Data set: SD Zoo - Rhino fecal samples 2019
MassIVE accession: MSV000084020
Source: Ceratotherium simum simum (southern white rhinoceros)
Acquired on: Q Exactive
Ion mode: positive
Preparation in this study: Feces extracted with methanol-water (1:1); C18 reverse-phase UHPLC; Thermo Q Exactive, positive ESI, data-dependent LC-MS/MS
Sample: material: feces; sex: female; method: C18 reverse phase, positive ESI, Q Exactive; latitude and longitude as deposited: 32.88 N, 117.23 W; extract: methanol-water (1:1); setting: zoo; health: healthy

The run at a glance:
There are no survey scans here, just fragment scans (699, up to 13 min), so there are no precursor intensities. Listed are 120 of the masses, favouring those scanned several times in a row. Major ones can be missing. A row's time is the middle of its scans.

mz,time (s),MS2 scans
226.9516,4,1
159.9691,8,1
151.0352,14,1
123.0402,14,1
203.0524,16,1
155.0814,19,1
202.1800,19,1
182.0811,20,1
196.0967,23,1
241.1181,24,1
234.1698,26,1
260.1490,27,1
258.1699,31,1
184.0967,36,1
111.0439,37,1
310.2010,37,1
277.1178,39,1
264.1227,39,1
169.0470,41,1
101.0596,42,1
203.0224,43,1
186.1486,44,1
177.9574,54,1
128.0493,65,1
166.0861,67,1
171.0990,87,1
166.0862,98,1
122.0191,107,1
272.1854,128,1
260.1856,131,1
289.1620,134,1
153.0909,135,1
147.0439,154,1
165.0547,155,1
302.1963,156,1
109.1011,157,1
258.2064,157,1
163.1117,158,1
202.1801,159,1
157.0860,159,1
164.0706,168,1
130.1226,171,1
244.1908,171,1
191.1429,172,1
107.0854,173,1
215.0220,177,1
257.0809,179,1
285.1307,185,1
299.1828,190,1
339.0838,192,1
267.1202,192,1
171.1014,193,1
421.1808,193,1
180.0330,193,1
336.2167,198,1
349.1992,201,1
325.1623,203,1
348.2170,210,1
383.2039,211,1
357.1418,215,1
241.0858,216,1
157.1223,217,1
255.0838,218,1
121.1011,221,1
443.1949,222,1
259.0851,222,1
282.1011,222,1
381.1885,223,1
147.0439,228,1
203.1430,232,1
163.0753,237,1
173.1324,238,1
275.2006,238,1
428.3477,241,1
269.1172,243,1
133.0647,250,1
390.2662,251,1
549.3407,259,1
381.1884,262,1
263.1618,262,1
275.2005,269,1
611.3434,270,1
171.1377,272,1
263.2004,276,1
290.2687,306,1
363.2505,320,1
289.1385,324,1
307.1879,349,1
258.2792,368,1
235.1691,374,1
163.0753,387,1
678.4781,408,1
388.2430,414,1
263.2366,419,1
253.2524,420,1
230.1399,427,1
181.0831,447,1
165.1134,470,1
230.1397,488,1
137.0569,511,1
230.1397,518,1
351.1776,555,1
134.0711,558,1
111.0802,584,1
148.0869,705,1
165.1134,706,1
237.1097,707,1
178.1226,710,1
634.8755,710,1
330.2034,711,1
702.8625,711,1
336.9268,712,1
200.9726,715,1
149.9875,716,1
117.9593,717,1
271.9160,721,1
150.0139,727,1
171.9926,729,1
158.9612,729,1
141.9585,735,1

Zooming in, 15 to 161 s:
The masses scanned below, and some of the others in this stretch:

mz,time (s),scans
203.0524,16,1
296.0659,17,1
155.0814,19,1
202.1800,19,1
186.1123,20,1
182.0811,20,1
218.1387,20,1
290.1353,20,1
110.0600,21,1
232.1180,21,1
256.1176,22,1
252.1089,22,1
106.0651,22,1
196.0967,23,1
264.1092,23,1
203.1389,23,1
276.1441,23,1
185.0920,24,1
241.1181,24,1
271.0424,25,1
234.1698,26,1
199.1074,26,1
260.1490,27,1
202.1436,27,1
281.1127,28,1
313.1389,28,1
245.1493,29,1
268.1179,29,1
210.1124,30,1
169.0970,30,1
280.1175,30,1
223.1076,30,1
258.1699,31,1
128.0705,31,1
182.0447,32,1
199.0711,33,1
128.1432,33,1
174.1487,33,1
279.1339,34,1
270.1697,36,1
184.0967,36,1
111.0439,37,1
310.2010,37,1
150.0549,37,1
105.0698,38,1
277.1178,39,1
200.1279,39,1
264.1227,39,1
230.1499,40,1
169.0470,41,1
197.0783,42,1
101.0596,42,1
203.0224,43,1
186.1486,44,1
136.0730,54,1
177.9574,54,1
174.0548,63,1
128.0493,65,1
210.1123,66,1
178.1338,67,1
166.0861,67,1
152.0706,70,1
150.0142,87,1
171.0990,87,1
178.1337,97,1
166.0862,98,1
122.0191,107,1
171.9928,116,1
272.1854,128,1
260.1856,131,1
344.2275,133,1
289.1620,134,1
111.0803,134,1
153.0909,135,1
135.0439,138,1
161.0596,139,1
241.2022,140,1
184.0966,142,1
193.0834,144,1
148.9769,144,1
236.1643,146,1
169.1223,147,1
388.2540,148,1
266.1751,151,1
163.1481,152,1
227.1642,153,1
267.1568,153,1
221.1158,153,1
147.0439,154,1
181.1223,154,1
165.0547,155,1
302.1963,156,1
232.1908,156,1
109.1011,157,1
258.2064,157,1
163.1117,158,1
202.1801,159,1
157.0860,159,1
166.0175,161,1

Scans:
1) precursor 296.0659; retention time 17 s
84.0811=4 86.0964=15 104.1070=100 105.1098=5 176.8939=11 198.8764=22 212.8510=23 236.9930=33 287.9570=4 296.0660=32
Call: Best structure, with high confidence: Glycero-3-phosphocholine, C[N+](C)(C)CCOP(=O)([O-])OCC(O)CO (C8H20NO6P, [M+K]+).
Fragment ions: m/z 86.0964 C5H12N+; m/z 104.1070 C5H14NO+ choline; m/z 236.9930 C5H11KO6P+ (piece *CCOP(=O)([O-])OCC(O)CO); m/z 296.0660 precursor
Chance of each structure for C8H20NO6P [M+K]+: Glycero-3-phosphocholine, C[N+](C)(C)CCOP(=O)([O-])OCC(O)CO (90%); other (10%)

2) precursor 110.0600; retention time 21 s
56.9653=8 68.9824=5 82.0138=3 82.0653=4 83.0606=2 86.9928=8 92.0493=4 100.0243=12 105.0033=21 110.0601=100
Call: Composition C6H8NO+; not identified further. This ion alone may not settle the call.

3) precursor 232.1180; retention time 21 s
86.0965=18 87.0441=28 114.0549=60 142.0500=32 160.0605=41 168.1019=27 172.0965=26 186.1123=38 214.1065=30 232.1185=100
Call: Ion C10H18NO5+, likely [M+H]+ of C10H17NO5; structure open.
Fragment ions: m/z 86.0965 C5H12N+; m/z 87.0441 C4H7O2+; m/z 114.0549 C5H8NO2+; m/z 142.0500 C6H8NO3+ (loss of C4H10O2); m/z 160.0605 C6H10NO4+ (loss of C4H8O); m/z 168.1019 C9H14NO2+ (loss of CH2O2 + H2O); m/z 172.0965 C8H14NO3+ (loss of C2H4O2); m/z 186.1123 C9H16NO3+ (loss of CH2O2); m/z 214.1065 C10H16NO4+ (loss of H2O); m/z 232.1185 precursor

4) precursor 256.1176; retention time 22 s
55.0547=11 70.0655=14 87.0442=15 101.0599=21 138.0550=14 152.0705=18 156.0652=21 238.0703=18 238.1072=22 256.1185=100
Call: Ion C12H18NO5+, likely [M+H]+ of C12H17NO5; structure open.
Fragment ions: m/z 55.0547 C4H7+; m/z 70.0655 C4H8N+; m/z 87.0442 C4H7O2+; m/z 101.0599 C5H9O2+; m/z 138.0550 C7H8NO2+; m/z 152.0705 C8H10NO2+; m/z 156.0652 C7H10NO3+; m/z 238.1072 C12H16NO4+ (loss of H2O); m/z 256.1185 precursor

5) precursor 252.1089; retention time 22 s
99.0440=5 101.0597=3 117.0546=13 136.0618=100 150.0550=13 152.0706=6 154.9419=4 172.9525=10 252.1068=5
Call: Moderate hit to Deoxyadenosine, C1(O)CC(n2cnc3c(N)ncnc32)OC1CO; C10H13N5O3 as [M+H]+. The formula is firmer than the structure.
Fragment ions: m/z 99.0440 C5H7O2+; m/z 117.0546 C5H9O3+; m/z 136.0618 C5H6N5+; m/z 252.1068 precursor

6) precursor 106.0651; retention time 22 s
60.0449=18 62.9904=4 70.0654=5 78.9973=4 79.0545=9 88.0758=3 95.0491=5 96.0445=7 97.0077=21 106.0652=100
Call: Composition C7H8N+; not identified further. Possibly formed in the source.

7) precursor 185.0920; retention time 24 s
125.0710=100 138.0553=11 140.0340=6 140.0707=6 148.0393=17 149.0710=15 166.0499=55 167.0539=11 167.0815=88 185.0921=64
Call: Composition C8H13N2O3+; not identified further.
Fragment ions: m/z 125.0710 C6H9N2O+ (loss of C2H4O2); m/z 138.0553 C7H8NO2+ (loss of CH5NO); m/z 140.0340 C6H6NO3+ (loss of C2H7N); m/z 140.0707 C7H10NO2+ (loss of CH3NO); m/z 149.0710 C8H9N2O+ (loss of 2 H2O); m/z 167.0815 C8H11N2O2+ (loss of H2O); m/z 185.0921 precursor

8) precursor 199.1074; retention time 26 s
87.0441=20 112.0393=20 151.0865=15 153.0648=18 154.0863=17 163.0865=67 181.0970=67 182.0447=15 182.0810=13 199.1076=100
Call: Composition C9H15N2O3+; not identified further.
Fragment ions: m/z 87.0441 C4H7O2+; m/z 112.0393 C5H6NO2+ (loss of C4H9NO); m/z 151.0865 C8H11N2O+ (loss of CH4O2); m/z 154.0863 C8H12NO2+ (loss of CH3NO); m/z 163.0865 C9H11N2O+ (loss of 2 H2O); m/z 181.0970 C9H13N2O2+ (loss of H2O); m/z 182.0810 C9H12NO3+ (loss of NH3); m/z 199.1076 precursor

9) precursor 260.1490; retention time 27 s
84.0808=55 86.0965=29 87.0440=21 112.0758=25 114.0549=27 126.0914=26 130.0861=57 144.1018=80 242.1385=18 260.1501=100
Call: Ion C12H22NO5+, likely [M+H]+ of C12H21NO5; structure open.
Fragment ions: m/z 84.0808 C5H10N+; m/z 86.0965 C5H12N+; m/z 87.0440 C4H7O2+; m/z 112.0758 C6H10NO+; m/z 114.0549 C5H8NO2+; m/z 126.0914 C7H12NO+; m/z 130.0861 C6H12NO2+; m/z 144.1018 C7H14NO2+; m/z 242.1385 C12H20NO4+ (loss of H2O); m/z 260.1501 precursor

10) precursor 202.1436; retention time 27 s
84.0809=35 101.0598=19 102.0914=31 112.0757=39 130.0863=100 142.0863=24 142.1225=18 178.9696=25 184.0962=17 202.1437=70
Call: Ion C10H20NO3+, likely [M+H]+ of C10H19NO3; structure open.
Fragment ions: m/z 84.0809 C5H10N+; m/z 101.0598 C5H9O2+; m/z 102.0914 C5H12NO+; m/z 112.0757 C6H10NO+ (loss of C4H10O2); m/z 130.0863 C6H12NO2+ (loss of C4H8O); m/z 142.0863 C7H12NO2+ (loss of C3H8O); m/z 142.1225 C8H16NO+ (loss of C2H4O2); m/z 202.1437 precursor
Chance of each structure for C10H19NO3 [M+H]+: CC(=O)CC(C)NC(C(=O)O)C(C)C (30%); other (70%)

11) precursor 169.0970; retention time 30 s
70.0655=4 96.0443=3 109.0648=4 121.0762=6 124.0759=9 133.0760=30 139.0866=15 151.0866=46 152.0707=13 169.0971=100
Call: Composition C8H13N2O2+; not identified further.
Fragment ions: m/z 70.0655 C4H8N+ (loss of C4H5NO2); m/z 96.0443 C5H6NO+ (loss of C3H7NO); m/z 109.0648 C7H9O+ (loss of CH4N2O); m/z 121.0762 C7H9N2+ (loss of CH4O2); m/z 124.0759 C7H10NO+ (loss of CH3NO); m/z 133.0760 C8H9N2+ (loss of 2 H2O); m/z 139.0866 C7H11N2O+ (loss of CH2O); m/z 151.0866 C8H11N2O+ (loss of H2O); m/z 152.0707 C8H10NO2+ (loss of NH3); m/z 169.0971 precursor

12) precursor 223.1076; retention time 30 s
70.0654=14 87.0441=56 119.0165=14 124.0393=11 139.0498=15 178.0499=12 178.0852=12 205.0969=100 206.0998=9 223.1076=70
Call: Composition C11H15N2O3+; not identified further.
Fragment ions: m/z 70.0654 C4H8N+; m/z 87.0441 C4H7O2+; m/z 124.0393 C6H6NO2+ (loss of C5H9NO); m/z 139.0498 C6H7N2O2+ (loss of C5H8O); m/z 178.0499 C9H8NO3+ (loss of C2H7N); m/z 205.0969 C11H13N2O2+ (loss of H2O); m/z 223.1076 precursor

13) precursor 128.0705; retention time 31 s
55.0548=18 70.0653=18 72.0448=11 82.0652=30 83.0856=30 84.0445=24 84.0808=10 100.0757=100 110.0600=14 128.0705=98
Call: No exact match. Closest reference: 4-Hydroxy-2,5-Dimethylfuran-3(2h)-One, CC1=C(O)C(=O)C(C)O1 ([M+H]+ 129.0546), shifted by -0.9840 (+HN -O). (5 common, 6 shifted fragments) Ion C6H10NO2+, neutral C6H9NO2. The scaffold is a hypothesis.
Fragment ions: m/z 55.0548 C4H7+ (loss of C2H3NO2); m/z 70.0653 C4H8N+ (loss of C2H2O2); m/z 82.0652 C5H8N+ (loss of CH2O2); m/z 84.0445 C4H6NO+ (loss of C2H4O); m/z 84.0808 C5H10N+ (loss of CO2); m/z 100.0757 C5H10NO+ (loss of CO); m/z 110.0600 C6H8NO+ (loss of H2O); m/z 128.0705 precursor

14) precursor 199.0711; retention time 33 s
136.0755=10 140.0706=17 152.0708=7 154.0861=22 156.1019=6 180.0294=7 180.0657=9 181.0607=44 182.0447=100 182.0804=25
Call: Ion C8H11N2O4+, likely [M+H]+ of C8H10N2O4; structure open.
Fragment ions: m/z 140.0706 C7H10NO2+ (loss of CHNO2); m/z 181.0607 C8H9N2O3+ (loss of H2O); m/z 182.0447 C8H8NO4+ (loss of NH3)

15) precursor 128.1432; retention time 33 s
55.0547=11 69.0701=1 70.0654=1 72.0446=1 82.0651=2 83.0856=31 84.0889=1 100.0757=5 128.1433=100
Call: Composition C8H18N+; not identified further.
Fragment ions: m/z 55.0547 C4H7+ (loss of C4H11N); m/z 83.0856 C6H11+ (loss of C2H7N); m/z 128.1433 precursor

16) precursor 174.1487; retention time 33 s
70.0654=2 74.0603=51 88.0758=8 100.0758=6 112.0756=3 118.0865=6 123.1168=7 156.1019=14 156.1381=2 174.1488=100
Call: [M+H]+ of C9H19NO2; best candidate, uncertain: CC1(C)CC(O)CC(C)(C)N1O.
Fragment ions: m/z 70.0654 C4H8N+; m/z 74.0603 C3H8NO+; m/z 88.0758 C4H10NO+ (loss of C5H10O); m/z 100.0758 C5H10NO+ (loss of C4H10O); m/z 112.0756 C6H10NO+; m/z 118.0865 C5H12NO2+ (loss of C4H8); m/z 156.1381 C9H18NO+ (loss of H2O); m/z 174.1488 precursor
Chance of each structure for C9H19NO2 [M+H]+: CC1(C)CC(O)CC(C)(C)N1O (58%); (1-hydroxy-2,2,5,5-tetramethylpyrrolidin-3-yl)methanol, CC1(C)CC(CO)C(C)(C)N1O (7%); 1-hydroxy-4-methoxy-2,2,6-trimethylpiperidine, COC1CC(C)N(O)C(C)(C)C1 (5%); other (30%)

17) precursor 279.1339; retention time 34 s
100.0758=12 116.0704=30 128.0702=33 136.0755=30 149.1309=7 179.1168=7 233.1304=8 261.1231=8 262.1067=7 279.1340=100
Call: Ion C14H19N2O4+, likely [M+H]+ of C14H18N2O4; structure open. Likely class: Carboxylic acids and derivatives.
Fragment ions: m/z 100.0758 C5H10NO+; m/z 116.0704 C5H10NO2+; m/z 128.0702 C6H10NO2+; m/z 136.0755 C8H10NO+; m/z 261.1231 C14H17N2O3+ (loss of H2O); m/z 262.1067 C14H16NO4+ (loss of NH3); m/z 279.1340 precursor
Chance of each structure for C14H18N2O4 [M+H]+: tyrosyl-proline, NC(Cc1ccc(O)cc1)C(=O)N1CCCC1C(=O)O (27%); prolyltyrosine, O=C(O)C(Cc1ccc(O)cc1)NC(=O)C1CCCN1 (5%); other (68%)

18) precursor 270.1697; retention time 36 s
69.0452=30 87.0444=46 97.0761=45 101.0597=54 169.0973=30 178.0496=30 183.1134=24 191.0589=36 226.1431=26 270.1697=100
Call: Tentative composition C14H24NO4+.

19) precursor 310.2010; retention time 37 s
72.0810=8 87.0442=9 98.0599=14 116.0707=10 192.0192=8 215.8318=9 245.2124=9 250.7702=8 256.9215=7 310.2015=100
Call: Ion C17H28NO4+, likely [M+H]+ of C17H27NO4; structure open.
Fragment ions: m/z 72.0810 C4H10N+; m/z 87.0442 C4H7O2+; m/z 98.0599 C5H8NO+; m/z 116.0707 C5H10NO2+; m/z 310.2015 precursor
Chance of each structure for C17H27NO4 [M+H]+: Metipranolol, CC(=O)Oc1c(C)cc(OCC(O)CNC(C)C)c(C)c1C (13%); Cyclizidine C, CC(C=CC1CC1)=CC1C(O)C(C)(O)C2C(O)C(O)CCN12 (7%); other (80%)

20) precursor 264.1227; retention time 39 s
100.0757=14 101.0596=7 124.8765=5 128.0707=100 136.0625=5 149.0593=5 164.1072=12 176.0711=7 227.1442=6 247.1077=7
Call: Tentative composition C14H18NO4+. Likely class: Carboxylic acids and derivatives.
Fragment ions: m/z 100.0757 C5H10NO+; m/z 101.0596 C5H9O2+; m/z 128.0707 C6H10NO2+; m/z 149.0593 C9H9O2+; m/z 164.1072 C10H14NO+; m/z 176.0711 C10H10NO2+ (loss of C4H8O2)

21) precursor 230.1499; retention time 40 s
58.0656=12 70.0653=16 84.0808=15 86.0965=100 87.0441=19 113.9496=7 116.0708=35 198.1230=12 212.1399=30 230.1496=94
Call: Composition C10H20N3O3+; not identified further.
Fragment ions: m/z 58.0656 C3H8N+; m/z 70.0653 C4H8N+; m/z 84.0808 C5H10N+; m/z 86.0965 C5H12N+; m/z 87.0441 C4H7O2+; m/z 116.0708 C5H10NO2+; m/z 198.1230 C9H16N3O2+ (loss of CH4O); m/z 212.1399 C10H18N3O2+ (loss of H2O); m/z 230.1496 precursor

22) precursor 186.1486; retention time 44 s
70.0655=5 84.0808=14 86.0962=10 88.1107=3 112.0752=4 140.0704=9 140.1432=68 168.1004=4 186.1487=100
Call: Ion C10H20NO2+, likely [M+H]+ of C10H19NO2; structure open.
Fragment ions: m/z 70.0655 C4H8N+; m/z 84.0808 C5H10N+; m/z 86.0962 C5H12N+; m/z 112.0752 C6H10NO+ (loss of C4H10O); m/z 140.1432 C9H18N+ (loss of CH2O2); m/z 186.1487 precursor

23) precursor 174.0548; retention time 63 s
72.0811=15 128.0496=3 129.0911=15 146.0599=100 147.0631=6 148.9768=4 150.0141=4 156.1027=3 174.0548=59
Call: Ion C10H8NO2+, likely [M+H]+ of C10H7NO2; structure open.
Fragment ions: m/z 146.0599 C9H8NO+ (loss of CO); m/z 174.0548 precursor
Chance of each structure for C10H7NO2 [M+H]+: 2-quinolinecarboxylic acid, O=C(O)c1ccc2ccccc2n1 (23%); other (77%)

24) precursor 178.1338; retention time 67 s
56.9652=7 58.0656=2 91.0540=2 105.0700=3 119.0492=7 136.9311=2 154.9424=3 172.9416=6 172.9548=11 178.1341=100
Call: Tentative composition C10H16N3+. A better scan would help confirm this.

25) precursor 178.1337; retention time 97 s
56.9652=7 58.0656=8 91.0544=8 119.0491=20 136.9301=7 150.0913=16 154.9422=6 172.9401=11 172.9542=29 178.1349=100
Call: Tentative composition C10H16N3+. The call may need more than this one scan.

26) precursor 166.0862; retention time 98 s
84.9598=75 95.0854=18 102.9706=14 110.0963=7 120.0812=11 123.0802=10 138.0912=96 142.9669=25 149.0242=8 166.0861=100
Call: Composition C9H12NO2+; not identified further.
Fragment ions: m/z 95.0854 C7H11+ (loss of C2HNO2); m/z 110.0963 C7H12N+ (loss of C2O2); m/z 120.0812 C8H10N+ (loss of CH2O2); m/z 123.0802 C8H11O+ (loss of HNCO); m/z 138.0912 C8H12NO+ (loss of CO); m/z 166.0861 precursor

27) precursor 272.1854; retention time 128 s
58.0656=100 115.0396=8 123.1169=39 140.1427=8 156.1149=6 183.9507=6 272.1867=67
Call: Ion C14H26NO4+, likely [M+H]+ of C14H25NO4; structure open. Likely class: Fatty Acyls.
Fragment ions: m/z 58.0656 C3H8N+; m/z 115.0396 C5H7O3+; m/z 123.1169 C9H15+; m/z 140.1427 C9H18N+; m/z 272.1867 precursor
Chance of each structure for C14H25NO4 [M+H]+: COC(=O)CCC(=O)OC1CC(C)(C)NC(C)(C)C1 (25%); CC1(C)CC(OC(=O)CCCC(=O)O)CC(C)(C)N1 (23%); CC(CC(=O)OC1CC(C)(C)NC(C)(C)C1)C(=O)O (4%); other (48%)

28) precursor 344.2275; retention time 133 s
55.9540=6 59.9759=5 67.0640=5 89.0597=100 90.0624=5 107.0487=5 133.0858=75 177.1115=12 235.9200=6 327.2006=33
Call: Best structure, with high confidence: heptaethylene glycol, OCCOCCOCCOCCOCCOCCOCCO (C14H30O8, [M+NH4]+).
Fragment ions: m/z 89.0597 C4H9O2+ (piece *CCOCCO); m/z 107.0487 C7H7O+; m/z 133.0858 C6H13O3+ (piece *CCOCCOCCO); m/z 177.1115 C8H17O4+ (piece *CCOCCOCCOCCO); m/z 327.2006 C14H31O8+ (loss of NH3)
Chance of each structure for C14H30O8 [M+NH4]+: heptaethylene glycol, OCCOCCOCCOCCOCCOCCOCCO (94%); other (6%)

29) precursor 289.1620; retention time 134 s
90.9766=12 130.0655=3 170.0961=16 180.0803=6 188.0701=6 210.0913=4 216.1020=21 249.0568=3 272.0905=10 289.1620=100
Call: Unknown.

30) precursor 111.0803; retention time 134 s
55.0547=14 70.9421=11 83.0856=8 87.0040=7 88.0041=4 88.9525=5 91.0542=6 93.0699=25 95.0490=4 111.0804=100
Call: Composition C7H11O+; not identified further.
Fragment ions: m/z 55.0547 C4H7+ (loss of C3H4O); m/z 83.0856 C6H11+ (loss of CO); m/z 93.0699 C7H9+ (loss of H2O); m/z 95.0490 C6H7O+ (loss of CH4); m/z 111.0804 precursor

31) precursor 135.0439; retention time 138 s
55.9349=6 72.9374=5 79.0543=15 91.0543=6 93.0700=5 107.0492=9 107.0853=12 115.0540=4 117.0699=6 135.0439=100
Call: Composition C8H7O2+; not identified further.

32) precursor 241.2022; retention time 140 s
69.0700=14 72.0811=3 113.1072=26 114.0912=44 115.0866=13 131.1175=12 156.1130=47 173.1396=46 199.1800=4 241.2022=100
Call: Ion C12H25N4O+, likely [M+H]+ of C12H24N4O; structure open. Likely class: Carboxylic acids and derivatives.
Fragment ions: m/z 69.0700 C5H9+; m/z 72.0811 C4H10N+; m/z 113.1072 C6H13N2+; m/z 114.0912 C6H12NO+; m/z 115.0866 C5H11N2O+; m/z 131.1175 C6H15N2O+; m/z 156.1130 C7H14N3O+ (loss of C5H11N); m/z 173.1396 C7H17N4O+ (loss of C5H8); m/z 199.1800 C11H23N2O+ (loss of CH2N2); m/z 241.2022 precursor
Chance of each structure for C12H24N4O [M+H]+: CC(=O)NCCCCNC(N)=NCC=C(C)C (29%); CC(=O)NCCCCN(CC=C(C)C)C(=N)N (24%); other (47%)

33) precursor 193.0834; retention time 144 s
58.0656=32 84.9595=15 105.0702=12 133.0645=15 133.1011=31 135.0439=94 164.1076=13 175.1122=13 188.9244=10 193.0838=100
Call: Tentative composition C9H14NaO3+. This ion alone may not settle the call.

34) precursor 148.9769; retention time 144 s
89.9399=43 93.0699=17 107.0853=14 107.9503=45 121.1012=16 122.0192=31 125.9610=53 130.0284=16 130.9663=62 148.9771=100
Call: Probably not a sample metabolite as such: iron adduct ion, FeC2H7NO3+.

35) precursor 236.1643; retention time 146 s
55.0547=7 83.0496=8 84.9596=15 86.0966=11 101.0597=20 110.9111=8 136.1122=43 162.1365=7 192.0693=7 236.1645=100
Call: Composition C14H22NO2+; not identified further.
Fragment ions: m/z 55.0547 C4H7+; m/z 83.0496 C5H7O+; m/z 86.0966 C5H12N+; m/z 101.0597 C5H9O2+; m/z 136.1122 C9H14N+; m/z 236.1645 precursor

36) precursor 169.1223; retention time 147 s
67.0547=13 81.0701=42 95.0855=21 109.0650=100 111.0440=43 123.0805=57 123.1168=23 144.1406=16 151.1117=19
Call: Composition C10H17O2+; not identified further.
Fragment ions: m/z 67.0547 C5H7+; m/z 81.0701 C6H9+ (loss of C4H8O2); m/z 95.0855 C7H11+ (loss of C3H6O2); m/z 109.0650 C7H9O+ (loss of C3H8O); m/z 111.0440 C6H7O2+ (loss of C4H10); m/z 123.0805 C8H11O+ (loss of C2H6O); m/z 123.1168 C9H15+ (loss of CH2O2); m/z 151.1117 C10H15O+ (loss of H2O)

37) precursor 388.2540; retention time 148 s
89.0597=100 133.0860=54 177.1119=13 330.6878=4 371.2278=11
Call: Best structure, with high confidence: Octaethylene glycol, OCCOCCOCCOCCOCCOCCOCCOCCO (C16H34O9, [M+NH4]+).
Fragment ions: m/z 89.0597 C4H9O2+ (piece *CCOCCO); m/z 133.0860 C6H13O3+ (piece *CCOCCOCCO); m/z 177.1119 C8H17O4+ (piece *CCOCCOCCOCCO); m/z 371.2278 C16H35O9+ (loss of NH3)
Chance of each structure for C16H34O9 [M+NH4]+: Octaethylene glycol, OCCOCCOCCOCCOCCOCCOCCOCCO (91%); other (9%)

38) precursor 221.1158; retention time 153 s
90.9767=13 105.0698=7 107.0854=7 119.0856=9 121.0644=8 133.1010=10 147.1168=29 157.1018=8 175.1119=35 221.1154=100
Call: Mass differences fit C2H2O3 to 147.1168. Fragments with one fitting formula: 147.1168 C11H15+, 133.1010 C10H13+, 121.0644 C8H9O+, 119.0856 C9H11+, 107.0854 C8H11+, 105.0698 C8H9+.

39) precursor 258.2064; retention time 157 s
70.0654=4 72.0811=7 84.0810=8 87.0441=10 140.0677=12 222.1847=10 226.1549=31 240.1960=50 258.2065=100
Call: Ion C14H28NO3+, likely [M+H]+ of C14H27NO3; structure open.
Fragment ions: m/z 70.0654 C4H8N+; m/z 72.0811 C4H10N+; m/z 84.0810 C5H10N+; m/z 87.0441 C4H7O2+; m/z 222.1847 C14H24NO+ (loss of 2 H2O); m/z 240.1960 C14H26NO2+ (loss of H2O); m/z 258.2065 precursor

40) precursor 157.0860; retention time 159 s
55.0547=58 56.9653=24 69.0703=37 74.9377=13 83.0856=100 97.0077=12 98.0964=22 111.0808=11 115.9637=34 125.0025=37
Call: Composition C8H13O3+; not identified further.
Fragment ions: m/z 55.0547 C4H7+; m/z 69.0703 C5H9+ (loss of C3H4O3); m/z 83.0856 C6H11+ (loss of C2H2O3); m/z 111.0808 C7H11O+ (loss of CH2O2)
Chance of each structure: Suberic acid, O=C(O)CCCCCCC(=O)O as [M+H-H2O]+ (19%); 3,3,5-trimethyloxane-2,6-dione, CC1CC(C)(C)C(=O)OC1=O as [M+H]+ (8%); 3-ethyl-3-methyloxane-2,6-dione, CCC1(C)CCC(=O)OC1=O as [M+H]+ (7%); 3,3-dimethyloxepane-2,7-dione, CC1(C)CCCC(=O)OC1=O as [M+H]+ (6%); other (60%)

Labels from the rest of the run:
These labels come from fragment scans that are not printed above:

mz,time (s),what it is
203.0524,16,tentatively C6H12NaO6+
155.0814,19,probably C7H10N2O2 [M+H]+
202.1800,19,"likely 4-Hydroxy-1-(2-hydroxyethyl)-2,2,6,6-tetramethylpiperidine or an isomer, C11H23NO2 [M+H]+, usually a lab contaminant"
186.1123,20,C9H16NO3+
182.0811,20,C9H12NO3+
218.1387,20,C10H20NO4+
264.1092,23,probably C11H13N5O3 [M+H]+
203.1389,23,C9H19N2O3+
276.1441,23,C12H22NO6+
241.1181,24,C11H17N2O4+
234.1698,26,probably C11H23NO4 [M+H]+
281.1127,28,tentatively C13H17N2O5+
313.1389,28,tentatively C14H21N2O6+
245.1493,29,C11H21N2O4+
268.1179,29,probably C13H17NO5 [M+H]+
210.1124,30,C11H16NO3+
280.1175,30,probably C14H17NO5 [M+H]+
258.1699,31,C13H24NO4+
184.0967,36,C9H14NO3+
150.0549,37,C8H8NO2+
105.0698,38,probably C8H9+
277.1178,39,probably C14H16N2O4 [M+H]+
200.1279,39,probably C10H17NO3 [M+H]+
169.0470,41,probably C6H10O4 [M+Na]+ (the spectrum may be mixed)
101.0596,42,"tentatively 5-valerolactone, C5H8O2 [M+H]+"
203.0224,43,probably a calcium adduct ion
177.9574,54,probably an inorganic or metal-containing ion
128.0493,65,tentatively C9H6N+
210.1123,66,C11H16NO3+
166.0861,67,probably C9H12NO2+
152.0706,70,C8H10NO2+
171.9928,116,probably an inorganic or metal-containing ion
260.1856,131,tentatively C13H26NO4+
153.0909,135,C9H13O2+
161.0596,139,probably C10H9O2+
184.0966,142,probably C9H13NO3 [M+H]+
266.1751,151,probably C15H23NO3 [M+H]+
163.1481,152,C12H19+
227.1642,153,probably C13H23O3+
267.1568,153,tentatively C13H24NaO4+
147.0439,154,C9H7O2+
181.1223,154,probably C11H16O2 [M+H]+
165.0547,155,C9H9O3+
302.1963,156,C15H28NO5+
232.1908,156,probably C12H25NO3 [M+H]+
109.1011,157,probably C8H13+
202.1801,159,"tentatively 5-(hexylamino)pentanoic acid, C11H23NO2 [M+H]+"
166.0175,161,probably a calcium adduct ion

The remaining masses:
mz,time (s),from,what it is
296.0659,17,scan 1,"Glycero-3-phosphocholine, C8H20NO6P [M+K]+"
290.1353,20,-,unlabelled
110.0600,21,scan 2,probably C6H8NO+
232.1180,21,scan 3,probably C10H17NO5 [M+H]+
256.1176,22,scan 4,probably C12H17NO5 [M+H]+
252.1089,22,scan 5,"tentatively Deoxyadenosine or an isomer, C10H13N5O3 [M+H]+"
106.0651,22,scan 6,probably C7H8N+
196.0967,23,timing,probably [M+H-2H2O]+ of the molecule that gives 232.1180 (C10H17NO5)
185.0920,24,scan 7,C8H13N2O3+
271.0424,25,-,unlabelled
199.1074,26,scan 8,C9H15N2O3+
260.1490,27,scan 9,probably C12H21NO5 [M+H]+
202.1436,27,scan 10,probably C10H19NO3 [M+H]+
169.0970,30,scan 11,C8H13N2O2+
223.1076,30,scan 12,C11H15N2O3+
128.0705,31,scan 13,probably C6H9NO2 [M+H]+
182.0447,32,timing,probably [M+H-NH3]+ of the molecule that gives 199.0711 (C8H10N2O4)
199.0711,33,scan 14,probably C8H10N2O4 [M+H]+
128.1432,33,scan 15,C8H18N+
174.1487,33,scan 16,"tentatively CC1(C)CC(O)CC(C)(C)N1O, C9H19NO2 [M+H]+"
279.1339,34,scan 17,probably C14H18N2O4 [M+H]+
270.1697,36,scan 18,tentatively C14H24NO4+
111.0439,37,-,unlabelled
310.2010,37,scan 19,probably C17H27NO4 [M+H]+
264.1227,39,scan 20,tentatively C14H18NO4+
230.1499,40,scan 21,C10H20N3O3+
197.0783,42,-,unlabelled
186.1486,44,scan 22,probably C10H19NO2 [M+H]+
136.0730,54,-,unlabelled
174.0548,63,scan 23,probably C10H7NO2 [M+H]+
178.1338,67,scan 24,tentatively C10H16N3+
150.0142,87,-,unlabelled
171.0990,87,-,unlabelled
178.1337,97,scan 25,tentatively C10H16N3+
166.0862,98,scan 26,C9H12NO2+
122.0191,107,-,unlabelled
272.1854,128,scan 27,probably C14H25NO4 [M+H]+
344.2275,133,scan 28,"heptaethylene glycol, C14H30O8 [M+NH4]+, usually a lab contaminant"
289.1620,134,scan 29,unlabelled
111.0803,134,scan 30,C7H11O+
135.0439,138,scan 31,probably C8H7O2+
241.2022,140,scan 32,probably C12H24N4O [M+H]+
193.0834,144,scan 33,tentatively C9H14NaO3+
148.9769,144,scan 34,probably an iron adduct ion
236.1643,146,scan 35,C14H22NO2+
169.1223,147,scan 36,C10H17O2+
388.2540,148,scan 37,"Octaethylene glycol, C16H34O9 [M+NH4]+, usually a lab contaminant"
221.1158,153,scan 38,unlabelled
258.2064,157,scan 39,probably C14H27NO3 [M+H]+
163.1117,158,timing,probably [M+H-H2O]+ of the molecule that gives 181.1223 (C11H16O2)
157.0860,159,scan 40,C8H13O3+

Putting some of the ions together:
- At 21 s, 2 masses probably come from one molecule, C10H17NO5: 232.1180 [M+H]+ and 196.0967 [M+H-2H2O]+.
- At 33 s, 2 masses probably come from one molecule, C8H10N2O4: 199.0711 [M+H]+ and 182.0447 [M+H-NH3]+.
- At 154 s, 2 masses probably come from one molecule, C11H16O2: 181.1223 [M+H]+ and 163.1117 [M+H-H2O]+.